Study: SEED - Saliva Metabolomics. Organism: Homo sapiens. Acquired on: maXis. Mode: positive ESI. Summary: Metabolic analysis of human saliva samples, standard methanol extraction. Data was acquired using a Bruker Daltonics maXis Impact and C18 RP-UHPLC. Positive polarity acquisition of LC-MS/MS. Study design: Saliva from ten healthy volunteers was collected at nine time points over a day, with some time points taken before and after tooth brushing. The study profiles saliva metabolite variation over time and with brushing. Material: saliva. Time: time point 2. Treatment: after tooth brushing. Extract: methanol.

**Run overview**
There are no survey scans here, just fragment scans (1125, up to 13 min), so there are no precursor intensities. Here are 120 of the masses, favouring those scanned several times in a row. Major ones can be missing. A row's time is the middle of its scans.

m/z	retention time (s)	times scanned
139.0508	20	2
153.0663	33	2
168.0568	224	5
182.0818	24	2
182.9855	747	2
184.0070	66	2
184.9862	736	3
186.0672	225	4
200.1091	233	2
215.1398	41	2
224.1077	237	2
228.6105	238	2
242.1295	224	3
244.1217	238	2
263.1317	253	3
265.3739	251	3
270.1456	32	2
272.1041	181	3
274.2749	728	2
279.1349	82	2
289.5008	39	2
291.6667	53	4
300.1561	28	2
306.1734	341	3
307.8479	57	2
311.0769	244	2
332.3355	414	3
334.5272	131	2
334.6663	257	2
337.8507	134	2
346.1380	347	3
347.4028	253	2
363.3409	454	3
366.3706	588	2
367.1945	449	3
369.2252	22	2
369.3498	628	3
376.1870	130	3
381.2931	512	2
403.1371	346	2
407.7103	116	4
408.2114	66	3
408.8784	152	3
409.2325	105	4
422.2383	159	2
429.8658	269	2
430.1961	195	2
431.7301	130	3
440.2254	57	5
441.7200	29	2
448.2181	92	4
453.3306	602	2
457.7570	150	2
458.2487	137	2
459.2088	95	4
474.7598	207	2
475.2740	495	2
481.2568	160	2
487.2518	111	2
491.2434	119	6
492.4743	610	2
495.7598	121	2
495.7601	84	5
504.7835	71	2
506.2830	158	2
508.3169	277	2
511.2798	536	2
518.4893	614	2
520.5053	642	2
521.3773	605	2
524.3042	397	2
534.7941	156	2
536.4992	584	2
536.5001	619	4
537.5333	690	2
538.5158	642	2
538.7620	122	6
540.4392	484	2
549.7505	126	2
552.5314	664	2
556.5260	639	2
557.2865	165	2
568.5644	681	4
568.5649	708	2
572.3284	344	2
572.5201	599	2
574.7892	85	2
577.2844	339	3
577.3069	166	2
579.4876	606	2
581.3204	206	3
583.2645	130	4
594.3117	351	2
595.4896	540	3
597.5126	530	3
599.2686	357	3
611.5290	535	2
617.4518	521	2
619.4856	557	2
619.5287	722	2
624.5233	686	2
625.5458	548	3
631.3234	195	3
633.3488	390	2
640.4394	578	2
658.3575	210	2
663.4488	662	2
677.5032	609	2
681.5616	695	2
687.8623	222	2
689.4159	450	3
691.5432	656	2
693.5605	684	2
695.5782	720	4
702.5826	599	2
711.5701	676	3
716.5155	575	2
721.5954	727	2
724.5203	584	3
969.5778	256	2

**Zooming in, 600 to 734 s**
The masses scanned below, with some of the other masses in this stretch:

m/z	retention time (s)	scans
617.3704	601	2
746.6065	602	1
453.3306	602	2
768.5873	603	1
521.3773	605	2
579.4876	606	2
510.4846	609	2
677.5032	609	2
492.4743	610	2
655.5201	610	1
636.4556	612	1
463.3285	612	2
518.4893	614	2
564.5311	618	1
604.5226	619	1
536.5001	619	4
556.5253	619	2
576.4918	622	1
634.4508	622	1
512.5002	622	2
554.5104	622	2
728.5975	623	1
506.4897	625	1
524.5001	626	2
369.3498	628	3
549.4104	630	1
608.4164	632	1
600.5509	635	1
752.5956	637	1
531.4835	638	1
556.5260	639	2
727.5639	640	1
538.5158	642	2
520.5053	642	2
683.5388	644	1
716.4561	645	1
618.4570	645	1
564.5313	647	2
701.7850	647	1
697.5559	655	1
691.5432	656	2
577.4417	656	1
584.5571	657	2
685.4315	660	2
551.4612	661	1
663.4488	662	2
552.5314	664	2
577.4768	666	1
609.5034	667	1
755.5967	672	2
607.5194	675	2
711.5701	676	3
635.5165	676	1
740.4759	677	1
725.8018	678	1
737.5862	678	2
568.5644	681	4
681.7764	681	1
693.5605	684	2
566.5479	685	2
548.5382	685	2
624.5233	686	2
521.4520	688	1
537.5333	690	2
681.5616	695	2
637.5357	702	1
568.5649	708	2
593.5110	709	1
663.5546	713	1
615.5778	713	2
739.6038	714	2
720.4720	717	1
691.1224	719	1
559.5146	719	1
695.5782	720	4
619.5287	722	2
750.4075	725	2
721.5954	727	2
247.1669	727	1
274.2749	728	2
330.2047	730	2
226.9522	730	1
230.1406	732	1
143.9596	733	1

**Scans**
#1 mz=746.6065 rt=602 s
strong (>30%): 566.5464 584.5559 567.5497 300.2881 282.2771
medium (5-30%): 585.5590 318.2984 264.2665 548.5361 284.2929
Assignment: C42H84NO9+; most likely C42H83NO9 as [M+H]+. No structure assigned.
Peak formulas, by exact mass: 584.5559: C36H74NO4+ (loss of C6H10O5); 566.5464: C36H72NO3+ (loss of C6H12O6); 548.5361: C36H70NO2+ (loss of C6H14O7); 318.2984: C18H40NO3+; 300.2881: C18H38NO2+; 284.2929: C18H38NO+; 282.2771: C18H36NO+; 264.2665: C18H34N+

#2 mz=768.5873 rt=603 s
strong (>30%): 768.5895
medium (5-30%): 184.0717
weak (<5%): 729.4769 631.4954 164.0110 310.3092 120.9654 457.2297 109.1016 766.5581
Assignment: Appears at about the same time as scan 1, and together they fit one molecule, C42H83NO9, as [M+H]+ there and [M+Na]+ here. From this scan alone: Tentative composition C42H84NNaO7P+. The call may need more than this one scan.
Peak formulas, by exact mass: 768.5895: precursor; 457.2297: C21H39NaO7P+; 310.3092: C20H40NO+; 109.1016: C8H13+

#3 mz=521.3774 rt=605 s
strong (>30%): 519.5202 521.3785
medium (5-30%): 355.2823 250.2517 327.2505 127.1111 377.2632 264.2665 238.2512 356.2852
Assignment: Composition C29H54NaO6+; not identified further. This scan alone may not settle the call. Much of the strong signal is not assigned to this ion.

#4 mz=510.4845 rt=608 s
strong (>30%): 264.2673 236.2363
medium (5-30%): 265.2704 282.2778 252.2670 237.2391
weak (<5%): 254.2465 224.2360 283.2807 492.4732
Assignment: A weak lead: Cer 32:1;O2, C32H63NO3, [M+H]+.
Peak formulas, by exact mass: 282.2778: C18H36NO+; 264.2673: C18H34N+; 254.2465: C16H32NO+; 252.2670: C17H34N+; 236.2363: C16H30N+

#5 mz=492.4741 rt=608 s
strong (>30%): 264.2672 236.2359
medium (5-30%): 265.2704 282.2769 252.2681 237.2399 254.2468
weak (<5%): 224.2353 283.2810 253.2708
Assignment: Elutes with scan 4, and the two masses fit one molecule, C32H63NO3, as [M+H]+ there and [M+H-H2O]+ here. A weak lead: Cer 32:1;O2, C32H63NO3, [M+H-H2O]+.
Peak formulas, by exact mass: 282.2769: C18H36NO+; 264.2672: C18H34N+; 254.2468: C16H32NO+; 252.2681: C17H34N+; 236.2359: C16H30N+

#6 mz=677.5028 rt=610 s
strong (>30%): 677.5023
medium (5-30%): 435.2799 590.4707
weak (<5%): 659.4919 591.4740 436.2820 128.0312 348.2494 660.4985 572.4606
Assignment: C37H70N2NaO7+; most likely C37H70N2O7 as [M+Na]+. No structure assigned. Class: Carboxylic acids and derivatives.
Ranked candidates for C37H70N2O7 [M+Na]+: CC(C)CCCCCCCCCCCC(=O)OC(CCCCCCCCCCCC(C)C)CC(=O)NCC(=O)NC(CO)C(=O)O (48%); NAGlySer 15:0/17:0, CCCCCCCCCCCCCCC(=O)OC(CCCCCCCC)CCCCCCCC(=O)NCC(=O)NC(CO)C(=O)O (7%); CCCC(C)CCCCCCCCCC(CC(=O)NCC(=O)NC(CO)C(=O)O)OC(=O)CCCCCCCCCCCC(C)C (5%); not listed (40%)
Peak formulas, by exact mass: 677.5023: precursor; 659.4919: C37H68N2NaO6+ (loss of H2O); 435.2799: C22H40N2NaO5+; 128.0312: C3H7NNaO3+

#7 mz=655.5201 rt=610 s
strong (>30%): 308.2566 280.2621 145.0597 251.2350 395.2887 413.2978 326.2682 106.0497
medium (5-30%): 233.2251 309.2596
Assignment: Appears at about the same time as scan 6, and together they fit one molecule, C37H70N2O7, as [M+Na]+ there and [M+H]+ here. So this ion is probably C37H71N2O7+.
Ranked candidates for C37H70N2O7 [M+H]+: CC(C)CCCCCCCCCCCC(=O)OC(CCCCCCCCCCCC(C)C)CC(=O)NCC(=O)NC(CO)C(=O)O (49%); NAGlySer 15:0/17:0, CCCCCCCCCCCCCCC(=O)OC(CCCCCCCC)CCCCCCCC(=O)NCC(=O)NC(CO)C(=O)O (5%); not listed (46%)
Peak formulas, by exact mass: 413.2978: C22H41N2O5+; 395.2887: C22H39N2O4+; 326.2682: C19H36NO3+; 308.2566: C19H34NO2+; 280.2621: C18H34NO+; 251.2350: C17H31O+; 233.2251: C17H29+; 145.0597: C5H9N2O3+; 106.0497: C3H8NO3+

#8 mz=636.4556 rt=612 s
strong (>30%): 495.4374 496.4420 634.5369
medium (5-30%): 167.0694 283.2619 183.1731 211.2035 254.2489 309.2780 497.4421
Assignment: Composition C33H67NO8P+; not identified further.
Peak formulas, by exact mass: 495.4374: C31H59O4+ (loss of C2H8NO4P); 309.2780: C20H37O2+; 283.2619: C18H35O2+; 254.2489: C16H32NO+; 211.2035: C14H27O+; 183.1731: C12H23O+; 167.0694: C9H11O3+

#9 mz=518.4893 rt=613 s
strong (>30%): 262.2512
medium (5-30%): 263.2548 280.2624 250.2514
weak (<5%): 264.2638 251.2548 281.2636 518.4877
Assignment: A weak lead: Cer 34:2;O2, C34H65NO3, [M+H-H2O]+. This scan alone may not settle the call.
Peak formulas, by exact mass: 518.4877: precursor; 280.2624: C18H34NO+; 262.2512: C18H32N+; 250.2514: C17H32N+

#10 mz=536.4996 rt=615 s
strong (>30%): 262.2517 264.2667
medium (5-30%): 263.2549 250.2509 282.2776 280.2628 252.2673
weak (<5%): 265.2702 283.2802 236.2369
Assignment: Appears at about the same time as scan 9, and the two masses fit one molecule, C34H65NO3, as [M+H-H2O]+ there and [M+H]+ here. So this ion is probably C34H66NO3+.
Peak formulas, by exact mass: 282.2776: C18H36NO+; 280.2628: C18H34NO+; 264.2667: C18H34N+; 262.2517: C18H32N+; 252.2673: C17H34N+; 250.2509: C17H32N+

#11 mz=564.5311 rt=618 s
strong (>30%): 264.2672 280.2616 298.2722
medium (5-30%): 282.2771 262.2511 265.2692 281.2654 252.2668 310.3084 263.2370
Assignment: C36H70NO3+; most likely C36H69NO3 as [M+H]+. No structure assigned.
Peak formulas, by exact mass: 310.3084: C20H40NO+; 298.2722: C18H36NO2+; 282.2771: C18H36NO+; 280.2616: C18H34NO+; 264.2672: C18H34N+; 263.2370: C18H31O+; 262.2511: C18H32N+; 252.2668: C17H34N+

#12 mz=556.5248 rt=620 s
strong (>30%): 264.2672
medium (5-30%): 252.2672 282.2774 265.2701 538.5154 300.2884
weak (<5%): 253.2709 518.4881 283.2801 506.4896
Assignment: A weak lead: Cer 34:0;O3, C34H69NO4, [M+H]+.
Peak formulas, by exact mass: 538.5154: C34H68NO3+ (loss of H2O); 300.2884: C18H38NO2+; 282.2774: C18H36NO+; 264.2672: C18H34N+; 252.2672: C17H34N+

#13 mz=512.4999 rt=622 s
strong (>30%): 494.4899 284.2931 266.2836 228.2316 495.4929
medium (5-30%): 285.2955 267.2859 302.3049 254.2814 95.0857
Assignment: A weak lead: Cer 32:0;O2, C32H65NO3, [M+H]+.
Peak formulas, by exact mass: 494.4899: C32H64NO2+ (loss of H2O); 302.3049: C18H40NO2+; 284.2931: C18H38NO+; 266.2836: C18H36N+; 254.2814: C17H36N+; 228.2316: C14H30NO+; 95.0857: C7H11+

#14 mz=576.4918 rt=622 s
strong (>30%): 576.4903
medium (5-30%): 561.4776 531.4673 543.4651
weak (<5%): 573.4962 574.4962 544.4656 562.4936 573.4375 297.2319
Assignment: Lipid Cer 34:1;O3 (C34H67NO4, [M+Na]+); chains and positions are not fixed. Another ion of the same compound would help confirm this.

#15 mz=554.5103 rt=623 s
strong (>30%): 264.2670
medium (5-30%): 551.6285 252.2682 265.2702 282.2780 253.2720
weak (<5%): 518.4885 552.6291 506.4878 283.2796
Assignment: Appears at about the same time as scan 14, and the two masses fit one molecule, C34H67NO4, as [M+Na]+ there and [M+H]+ here. That would make the ion C34H68NO4+.
Peak formulas, by exact mass: 518.4885: C34H64NO2+ (loss of 2 H2O); 282.2780: C18H36NO+; 264.2670: C18H34N+; 252.2682: C17H34N+

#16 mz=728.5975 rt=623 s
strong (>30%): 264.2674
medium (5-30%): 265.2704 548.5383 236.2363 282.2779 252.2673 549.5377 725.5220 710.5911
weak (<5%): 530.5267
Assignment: A weak lead: HexCer 36:1;O2, C42H81NO8, [M+H]+.
Peak formulas, by exact mass: 710.5911: C42H80NO7+ (loss of H2O); 549.5377: C40H69+; 548.5383: C36H70NO2+ (loss of C6H12O6); 530.5267: C36H68NO+ (loss of C6H14O7); 282.2779: C18H36NO+; 264.2674: C18H34N+; 252.2673: C17H34N+; 236.2363: C16H30N+

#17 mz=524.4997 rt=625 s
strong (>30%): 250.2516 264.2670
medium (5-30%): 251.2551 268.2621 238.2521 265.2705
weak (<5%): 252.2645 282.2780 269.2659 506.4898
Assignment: C33H66NO3+; most likely C33H65NO3 as [M+H]+. No structure assigned.
Peak formulas, by exact mass: 268.2621: C17H34NO+; 264.2670: C18H34N+; 250.2516: C17H32N+; 238.2521: C16H32N+

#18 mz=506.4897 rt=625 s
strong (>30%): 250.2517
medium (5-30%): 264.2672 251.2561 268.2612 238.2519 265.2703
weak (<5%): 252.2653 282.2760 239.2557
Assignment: Elutes with scan 17, and together they fit one molecule, C33H65NO3, as [M+H]+ there and [M+H-H2O]+ here. That would make the ion C33H64NO2+.
Peak formulas, by exact mass: 268.2612: C17H34NO+; 264.2672: C18H34N+; 250.2517: C17H32N+; 238.2519: C16H32N+

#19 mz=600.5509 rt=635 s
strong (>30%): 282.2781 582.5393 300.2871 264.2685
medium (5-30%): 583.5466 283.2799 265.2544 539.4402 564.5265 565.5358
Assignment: C36H74NO5+; most likely C36H73NO5 as [M+H]+. No structure assigned.
Peak formulas, by exact mass: 582.5393: C36H72NO4+ (loss of H2O); 300.2871: C18H38NO2+; 282.2781: C18H36NO+; 265.2544: C18H33O+; 264.2685: C18H34N+

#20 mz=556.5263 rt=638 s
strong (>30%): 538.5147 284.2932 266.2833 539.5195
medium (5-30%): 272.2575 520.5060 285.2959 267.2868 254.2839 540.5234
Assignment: Likely the lipid Cer 34:0;O3 (C34H69NO4, [M+H]+).
Peak formulas, by exact mass: 538.5147: C34H68NO3+ (loss of H2O); 520.5060: C34H66NO2+ (loss of 2 H2O); 284.2932: C18H38NO+; 272.2575: C16H34NO2+; 266.2833: C18H36N+; 254.2839: C17H36N+

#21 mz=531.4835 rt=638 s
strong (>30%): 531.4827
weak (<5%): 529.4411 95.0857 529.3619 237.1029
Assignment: Composition C32H64N2NaO2+; not identified further. Another ion of the same compound would help confirm this.

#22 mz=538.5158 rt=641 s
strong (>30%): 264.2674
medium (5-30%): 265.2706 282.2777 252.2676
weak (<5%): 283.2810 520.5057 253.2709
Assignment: Appears at about the same time as scan 20, and together they fit one molecule, C34H69NO4, as [M+H]+ there and [M+H-H2O]+ here. From this scan alone: A weak lead: Cer 34:1;O2, C34H67NO3, [M+H]+. This scan alone may not settle the call.
Peak formulas, by exact mass: 282.2777: C18H36NO+; 264.2674: C18H34N+; 252.2676: C17H34N+

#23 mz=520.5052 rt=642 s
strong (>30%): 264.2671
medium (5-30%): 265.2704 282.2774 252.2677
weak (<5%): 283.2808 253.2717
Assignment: Elutes with scan 20, and the two masses fit one molecule, C34H69NO4, as [M+H]+ there and [M+H-2H2O]+ here. Without that clue: Likely the lipid Cer 34:1;O2 (C34H67NO3, [M+H-H2O]+).
Peak formulas, by exact mass: 282.2774: C18H36NO+; 264.2671: C18H34N+; 252.2677: C17H34N+

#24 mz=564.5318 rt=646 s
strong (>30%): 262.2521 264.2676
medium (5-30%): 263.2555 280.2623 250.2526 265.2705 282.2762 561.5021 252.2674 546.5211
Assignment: C36H70NO3+; most likely C36H69NO3 as [M+H]+. No structure assigned.
Peak formulas, by exact mass: 546.5211: C36H68NO2+ (loss of H2O); 282.2762: C18H36NO+; 280.2623: C18H34NO+; 264.2676: C18H34N+; 262.2521: C18H32N+; 252.2674: C17H34N+; 250.2526: C17H32N+

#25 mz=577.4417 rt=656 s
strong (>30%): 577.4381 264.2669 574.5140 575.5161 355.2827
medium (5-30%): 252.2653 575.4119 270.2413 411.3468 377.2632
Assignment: Composition C33H62NaO6+; not identified further. This scan alone may not settle the call. Much of the strong signal is not assigned to this ion.

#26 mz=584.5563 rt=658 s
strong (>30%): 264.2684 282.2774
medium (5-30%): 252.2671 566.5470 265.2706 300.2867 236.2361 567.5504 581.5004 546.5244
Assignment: Tentative composition C36H74NO4+.
Peak formulas, by exact mass: 566.5470: C36H72NO3+ (loss of H2O); 300.2867: C18H38NO2+; 282.2774: C18H36NO+; 264.2684: C18H34N+; 252.2671: C17H34N+; 236.2361: C16H30N+

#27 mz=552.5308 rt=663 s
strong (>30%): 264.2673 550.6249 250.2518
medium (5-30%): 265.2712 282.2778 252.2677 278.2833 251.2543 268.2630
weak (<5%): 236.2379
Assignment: C35H70NO3+; most likely C35H69NO3 as [M+H]+. No structure assigned.
Peak formulas, by exact mass: 282.2778: C18H36NO+; 278.2833: C19H36N+; 268.2630: C17H34NO+; 264.2673: C18H34N+; 252.2677: C17H34N+; 250.2518: C17H32N+; 236.2379: C16H30N+

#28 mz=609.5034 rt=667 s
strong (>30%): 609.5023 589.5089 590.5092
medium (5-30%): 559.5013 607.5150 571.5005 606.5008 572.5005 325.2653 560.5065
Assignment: Reads as inorganic or metal-containing ion.

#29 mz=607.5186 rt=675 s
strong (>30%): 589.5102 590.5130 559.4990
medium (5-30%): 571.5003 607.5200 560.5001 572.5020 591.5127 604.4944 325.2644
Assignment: Reads as inorganic or metal-containing ion.

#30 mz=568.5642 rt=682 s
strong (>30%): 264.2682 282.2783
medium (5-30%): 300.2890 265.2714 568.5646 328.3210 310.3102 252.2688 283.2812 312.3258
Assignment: Composition C36H74NO3+; not identified further. This scan alone may not settle the call.
Peak formulas, by exact mass: 568.5646: precursor; 328.3210: C20H42NO2+; 312.3258: C20H42NO+; 310.3102: C20H40NO+; 300.2890: C18H38NO2+; 282.2783: C18H36NO+; 264.2682: C18H34N+; 252.2688: C17H34N+

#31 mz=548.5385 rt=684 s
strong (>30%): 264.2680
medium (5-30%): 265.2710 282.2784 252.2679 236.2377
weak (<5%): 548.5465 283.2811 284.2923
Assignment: Likely the lipid Cer 36:1;O2 (C36H71NO3, [M+H-H2O]+).
Peak formulas, by exact mass: 282.2784: C18H36NO+; 264.2680: C18H34N+; 252.2679: C17H34N+; 236.2377: C16H30N+

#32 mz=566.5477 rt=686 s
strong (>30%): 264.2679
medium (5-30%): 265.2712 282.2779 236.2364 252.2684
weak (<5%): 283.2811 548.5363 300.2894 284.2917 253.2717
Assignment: Elutes with scan 31, and the two masses fit one molecule, C36H71NO3, as [M+H-H2O]+ there and [M+H]+ here. A weak lead: Cer 36:1;O2, C36H71NO3, [M+H]+.
Peak formulas, by exact mass: 282.2779: C18H36NO+; 264.2679: C18H34N+; 252.2684: C17H34N+; 236.2364: C16H30N+

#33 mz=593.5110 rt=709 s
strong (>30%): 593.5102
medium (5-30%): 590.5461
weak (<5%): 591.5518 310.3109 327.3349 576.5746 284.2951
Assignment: Reads as inorganic or metal-containing ion.

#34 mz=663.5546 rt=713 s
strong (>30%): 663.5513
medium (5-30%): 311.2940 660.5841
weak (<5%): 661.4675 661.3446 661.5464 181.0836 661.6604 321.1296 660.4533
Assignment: Reads as inorganic or metal-containing ion. This scan alone may not settle the call.

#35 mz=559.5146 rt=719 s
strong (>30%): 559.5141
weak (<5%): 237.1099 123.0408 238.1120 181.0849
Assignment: Tentative composition C34H68N2NaO2+. Another ion of the same compound would help confirm this.

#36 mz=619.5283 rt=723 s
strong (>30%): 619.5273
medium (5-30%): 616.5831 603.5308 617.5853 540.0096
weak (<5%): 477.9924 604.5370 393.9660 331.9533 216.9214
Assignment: Reads as inorganic or metal-containing ion.

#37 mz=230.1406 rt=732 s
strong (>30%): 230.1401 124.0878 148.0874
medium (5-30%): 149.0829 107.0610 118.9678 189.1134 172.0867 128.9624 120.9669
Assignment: Composition C12H16N5+; not identified further. Class: Diazines.
Peak formulas, by exact mass: 230.1401: precursor; 189.1134: C10H13N4+ (loss of C2H3N); 172.0867: C10H10N3+ (loss of C2H6N2); 149.0829: C7H9N4+ (loss of C5H7N); 148.0874: C8H10N3+ (loss of C4H6N2); 124.0878: C6H10N3+ (loss of C6H6N2); 107.0610: C6H7N2+ (loss of C6H9N3)

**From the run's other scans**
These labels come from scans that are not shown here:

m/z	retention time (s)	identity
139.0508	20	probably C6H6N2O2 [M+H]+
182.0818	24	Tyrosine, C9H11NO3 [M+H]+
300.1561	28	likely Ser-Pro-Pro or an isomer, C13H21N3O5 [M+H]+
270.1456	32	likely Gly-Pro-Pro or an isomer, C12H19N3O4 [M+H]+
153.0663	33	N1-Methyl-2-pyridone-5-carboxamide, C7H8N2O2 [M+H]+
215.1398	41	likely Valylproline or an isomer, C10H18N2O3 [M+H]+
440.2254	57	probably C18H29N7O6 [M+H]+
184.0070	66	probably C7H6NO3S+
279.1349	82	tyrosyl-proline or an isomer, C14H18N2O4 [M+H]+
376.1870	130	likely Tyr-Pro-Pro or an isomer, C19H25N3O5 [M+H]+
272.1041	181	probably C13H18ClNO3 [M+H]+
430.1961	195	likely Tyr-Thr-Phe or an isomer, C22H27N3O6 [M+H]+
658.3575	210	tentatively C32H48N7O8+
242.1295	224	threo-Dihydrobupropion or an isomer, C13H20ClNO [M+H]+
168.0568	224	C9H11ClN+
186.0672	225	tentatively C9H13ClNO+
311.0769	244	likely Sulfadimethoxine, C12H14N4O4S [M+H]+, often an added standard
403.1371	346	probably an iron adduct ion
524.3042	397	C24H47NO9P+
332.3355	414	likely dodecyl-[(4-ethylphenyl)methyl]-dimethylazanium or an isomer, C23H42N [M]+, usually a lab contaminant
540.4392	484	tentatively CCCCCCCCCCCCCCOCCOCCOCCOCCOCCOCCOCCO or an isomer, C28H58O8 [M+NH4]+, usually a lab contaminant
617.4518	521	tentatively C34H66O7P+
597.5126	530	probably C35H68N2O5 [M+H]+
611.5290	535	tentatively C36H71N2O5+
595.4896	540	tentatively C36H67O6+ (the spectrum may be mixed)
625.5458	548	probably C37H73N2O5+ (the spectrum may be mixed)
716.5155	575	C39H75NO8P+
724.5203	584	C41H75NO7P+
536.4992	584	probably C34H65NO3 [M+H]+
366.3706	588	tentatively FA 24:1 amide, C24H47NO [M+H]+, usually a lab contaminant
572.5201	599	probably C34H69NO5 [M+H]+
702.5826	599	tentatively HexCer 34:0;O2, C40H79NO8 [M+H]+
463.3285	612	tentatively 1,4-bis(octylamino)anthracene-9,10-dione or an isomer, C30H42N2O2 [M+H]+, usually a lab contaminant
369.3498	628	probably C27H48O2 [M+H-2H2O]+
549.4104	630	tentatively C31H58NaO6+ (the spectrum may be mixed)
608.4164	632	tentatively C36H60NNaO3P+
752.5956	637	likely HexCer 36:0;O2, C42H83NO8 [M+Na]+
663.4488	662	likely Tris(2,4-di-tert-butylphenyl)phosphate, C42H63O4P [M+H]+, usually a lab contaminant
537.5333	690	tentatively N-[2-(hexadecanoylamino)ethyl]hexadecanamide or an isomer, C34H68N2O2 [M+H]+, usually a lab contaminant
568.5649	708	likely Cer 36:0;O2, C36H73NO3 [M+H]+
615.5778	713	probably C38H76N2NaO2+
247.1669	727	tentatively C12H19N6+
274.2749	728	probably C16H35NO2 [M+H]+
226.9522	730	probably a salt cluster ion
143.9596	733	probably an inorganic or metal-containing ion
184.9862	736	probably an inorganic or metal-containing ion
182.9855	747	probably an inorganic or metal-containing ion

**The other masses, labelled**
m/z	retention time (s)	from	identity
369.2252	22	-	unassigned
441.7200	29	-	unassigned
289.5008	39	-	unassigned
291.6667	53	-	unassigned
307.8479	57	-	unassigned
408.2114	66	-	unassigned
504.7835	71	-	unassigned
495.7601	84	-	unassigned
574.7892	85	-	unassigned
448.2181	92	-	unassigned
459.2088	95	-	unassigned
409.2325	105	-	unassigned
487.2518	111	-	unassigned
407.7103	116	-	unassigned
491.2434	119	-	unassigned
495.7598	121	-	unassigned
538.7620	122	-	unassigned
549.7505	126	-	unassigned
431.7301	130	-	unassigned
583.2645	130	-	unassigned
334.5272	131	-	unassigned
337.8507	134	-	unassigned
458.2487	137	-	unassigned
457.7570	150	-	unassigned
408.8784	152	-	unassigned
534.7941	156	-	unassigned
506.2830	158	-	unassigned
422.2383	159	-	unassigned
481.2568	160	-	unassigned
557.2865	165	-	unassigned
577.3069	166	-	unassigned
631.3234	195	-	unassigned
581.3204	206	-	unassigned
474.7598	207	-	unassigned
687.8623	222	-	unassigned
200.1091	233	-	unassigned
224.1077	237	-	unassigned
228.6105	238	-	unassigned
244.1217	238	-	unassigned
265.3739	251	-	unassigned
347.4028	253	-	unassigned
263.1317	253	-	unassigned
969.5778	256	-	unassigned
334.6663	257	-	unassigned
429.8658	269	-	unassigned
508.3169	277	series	probably a PEG-type polymer or detergent, in a series 44.026 Da apart in neutral mass
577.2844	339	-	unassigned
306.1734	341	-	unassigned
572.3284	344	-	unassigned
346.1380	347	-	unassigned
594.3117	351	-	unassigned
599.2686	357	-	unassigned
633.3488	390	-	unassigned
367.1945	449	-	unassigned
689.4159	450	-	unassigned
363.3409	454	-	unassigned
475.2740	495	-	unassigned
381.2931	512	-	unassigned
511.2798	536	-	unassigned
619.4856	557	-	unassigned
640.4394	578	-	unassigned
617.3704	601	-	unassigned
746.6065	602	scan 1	probably C42H83NO9 [M+H]+
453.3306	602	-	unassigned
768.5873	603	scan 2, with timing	tentatively C42H84NNaO7P+, though it may just be [M+Na]+ of the molecule that gives 746.6065 (C42H83NO9)
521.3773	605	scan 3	probably C29H54NaO6+ (the spectrum may be mixed)
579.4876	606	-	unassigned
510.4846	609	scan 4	tentatively Cer 32:1;O2, C32H63NO3 [M+H]+
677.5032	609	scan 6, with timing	probably [M+Na]+ of the molecule that gives 655.5201 (C37H70N2O7)
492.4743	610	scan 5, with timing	probably [M+H-H2O]+ of the molecule that gives 510.4846 (tentatively Cer 32:1;O2)
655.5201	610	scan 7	probably C37H70N2O7 [M+H]+
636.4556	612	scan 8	C33H67NO8P+
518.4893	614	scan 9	tentatively Cer 34:2;O2, C34H65NO3 [M+H-H2O]+
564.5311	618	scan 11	probably C36H69NO3 [M+H]+
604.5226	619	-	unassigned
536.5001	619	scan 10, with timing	probably [M+H]+ of the molecule that gives 518.4893 (tentatively Cer 34:2;O2)
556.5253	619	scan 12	tentatively Cer 34:0;O3, C34H69NO4 [M+H]+
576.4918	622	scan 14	likely Cer 34:1;O3, C34H67NO4 [M+Na]+
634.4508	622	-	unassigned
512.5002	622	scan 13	tentatively Cer 32:0;O2, C32H65NO3 [M+H]+
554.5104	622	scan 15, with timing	probably [M+H]+ of the molecule that gives 576.4918 (likely Cer 34:1;O3)
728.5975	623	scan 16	tentatively HexCer 36:1;O2, C42H81NO8 [M+H]+
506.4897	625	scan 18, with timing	probably [M+H-H2O]+ of the molecule that gives 524.5001 (C33H65NO3)
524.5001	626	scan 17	probably C33H65NO3 [M+H]+
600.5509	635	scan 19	probably C36H73NO5 [M+H]+
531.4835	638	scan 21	probably C32H64N2NaO2+
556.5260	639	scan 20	likely Cer 34:0;O3, C34H69NO4 [M+H]+
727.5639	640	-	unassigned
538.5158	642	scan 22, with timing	tentatively Cer 34:1;O2, C34H67NO3 [M+H]+, though it may just be [M+H-H2O]+ of the molecule that gives 556.5260 (likely Cer 34:0;O3)
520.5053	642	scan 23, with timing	likely Cer 34:1;O2, C34H67NO3 [M+H-H2O]+, though it may just be [M+H-2H2O]+ of the molecule that gives 556.5260 (likely Cer 34:0;O3)
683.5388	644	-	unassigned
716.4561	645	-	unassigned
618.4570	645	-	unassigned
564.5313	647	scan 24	probably C36H69NO3 [M+H]+
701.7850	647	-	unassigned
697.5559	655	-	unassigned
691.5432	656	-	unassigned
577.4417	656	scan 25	probably C33H62NaO6+ (the spectrum may be mixed)
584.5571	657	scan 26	tentatively C36H74NO4+
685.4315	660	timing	probably [M+Na]+ of the molecule that gives 663.4488 (likely Tris(2,4-di-tert-butylphenyl)phosphate), usually a lab contaminant
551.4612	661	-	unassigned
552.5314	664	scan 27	probably C35H69NO3 [M+H]+
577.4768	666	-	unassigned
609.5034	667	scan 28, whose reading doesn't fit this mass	unassigned
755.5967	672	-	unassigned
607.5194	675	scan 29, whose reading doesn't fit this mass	unassigned
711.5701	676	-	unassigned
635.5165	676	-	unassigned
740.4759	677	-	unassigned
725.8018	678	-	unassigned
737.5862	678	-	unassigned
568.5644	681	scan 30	probably C36H74NO3+
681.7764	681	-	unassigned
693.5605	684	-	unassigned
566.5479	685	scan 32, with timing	probably [M+H]+ of the molecule that gives 548.5382 (likely Cer 36:1;O2)
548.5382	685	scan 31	likely Cer 36:1;O2, C36H71NO3 [M+H-H2O]+
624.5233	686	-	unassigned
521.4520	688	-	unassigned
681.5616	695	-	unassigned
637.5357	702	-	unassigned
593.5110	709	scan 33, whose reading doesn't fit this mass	unassigned
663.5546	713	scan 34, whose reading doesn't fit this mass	unassigned
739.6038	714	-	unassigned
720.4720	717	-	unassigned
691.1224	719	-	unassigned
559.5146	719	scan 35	tentatively C34H68N2NaO2+
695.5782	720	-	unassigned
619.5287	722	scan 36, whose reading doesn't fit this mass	unassigned
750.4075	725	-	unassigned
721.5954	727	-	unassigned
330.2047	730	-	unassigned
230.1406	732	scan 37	C12H16N5+

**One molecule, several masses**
- At 609 s, 2 masses probably come from one molecule, tentatively Cer 32:1;O2 (C32H63NO3): 510.4846 [M+H]+ and 492.4743 [M+H-H2O]+.
- At 610 s, 2 masses probably come from one molecule, C37H70N2O7: 655.5201 [M+H]+ and 677.5032 [M+Na]+.
- At 614 s, 2 masses probably come from one molecule, tentatively Cer 34:2;O2 (C34H65NO3): 518.4893 [M+H-H2O]+ and 536.5001 [M+H]+.
- At 622 s, 2 masses probably come from one molecule, likely Cer 34:1;O3 (C34H67NO4): 576.4918 [M+Na]+ and 554.5104 [M+H]+.
- At 626 s, 2 masses probably come from one molecule, C33H65NO3: 524.5001 [M+H]+ and 506.4897 [M+H-H2O]+.
- At 662 s, 2 masses probably come from one molecule, likely Tris(2,4-di-tert-butylphenyl)phosphate (C42H63O4P), usually a lab contaminant: 663.4488 [M+H]+ and 685.4315 [M+Na]+.
- At 685 s, 2 masses probably come from one molecule, likely Cer 36:1;O2 (C36H71NO3): 548.5382 [M+H-H2O]+ and 566.5479 [M+H]+.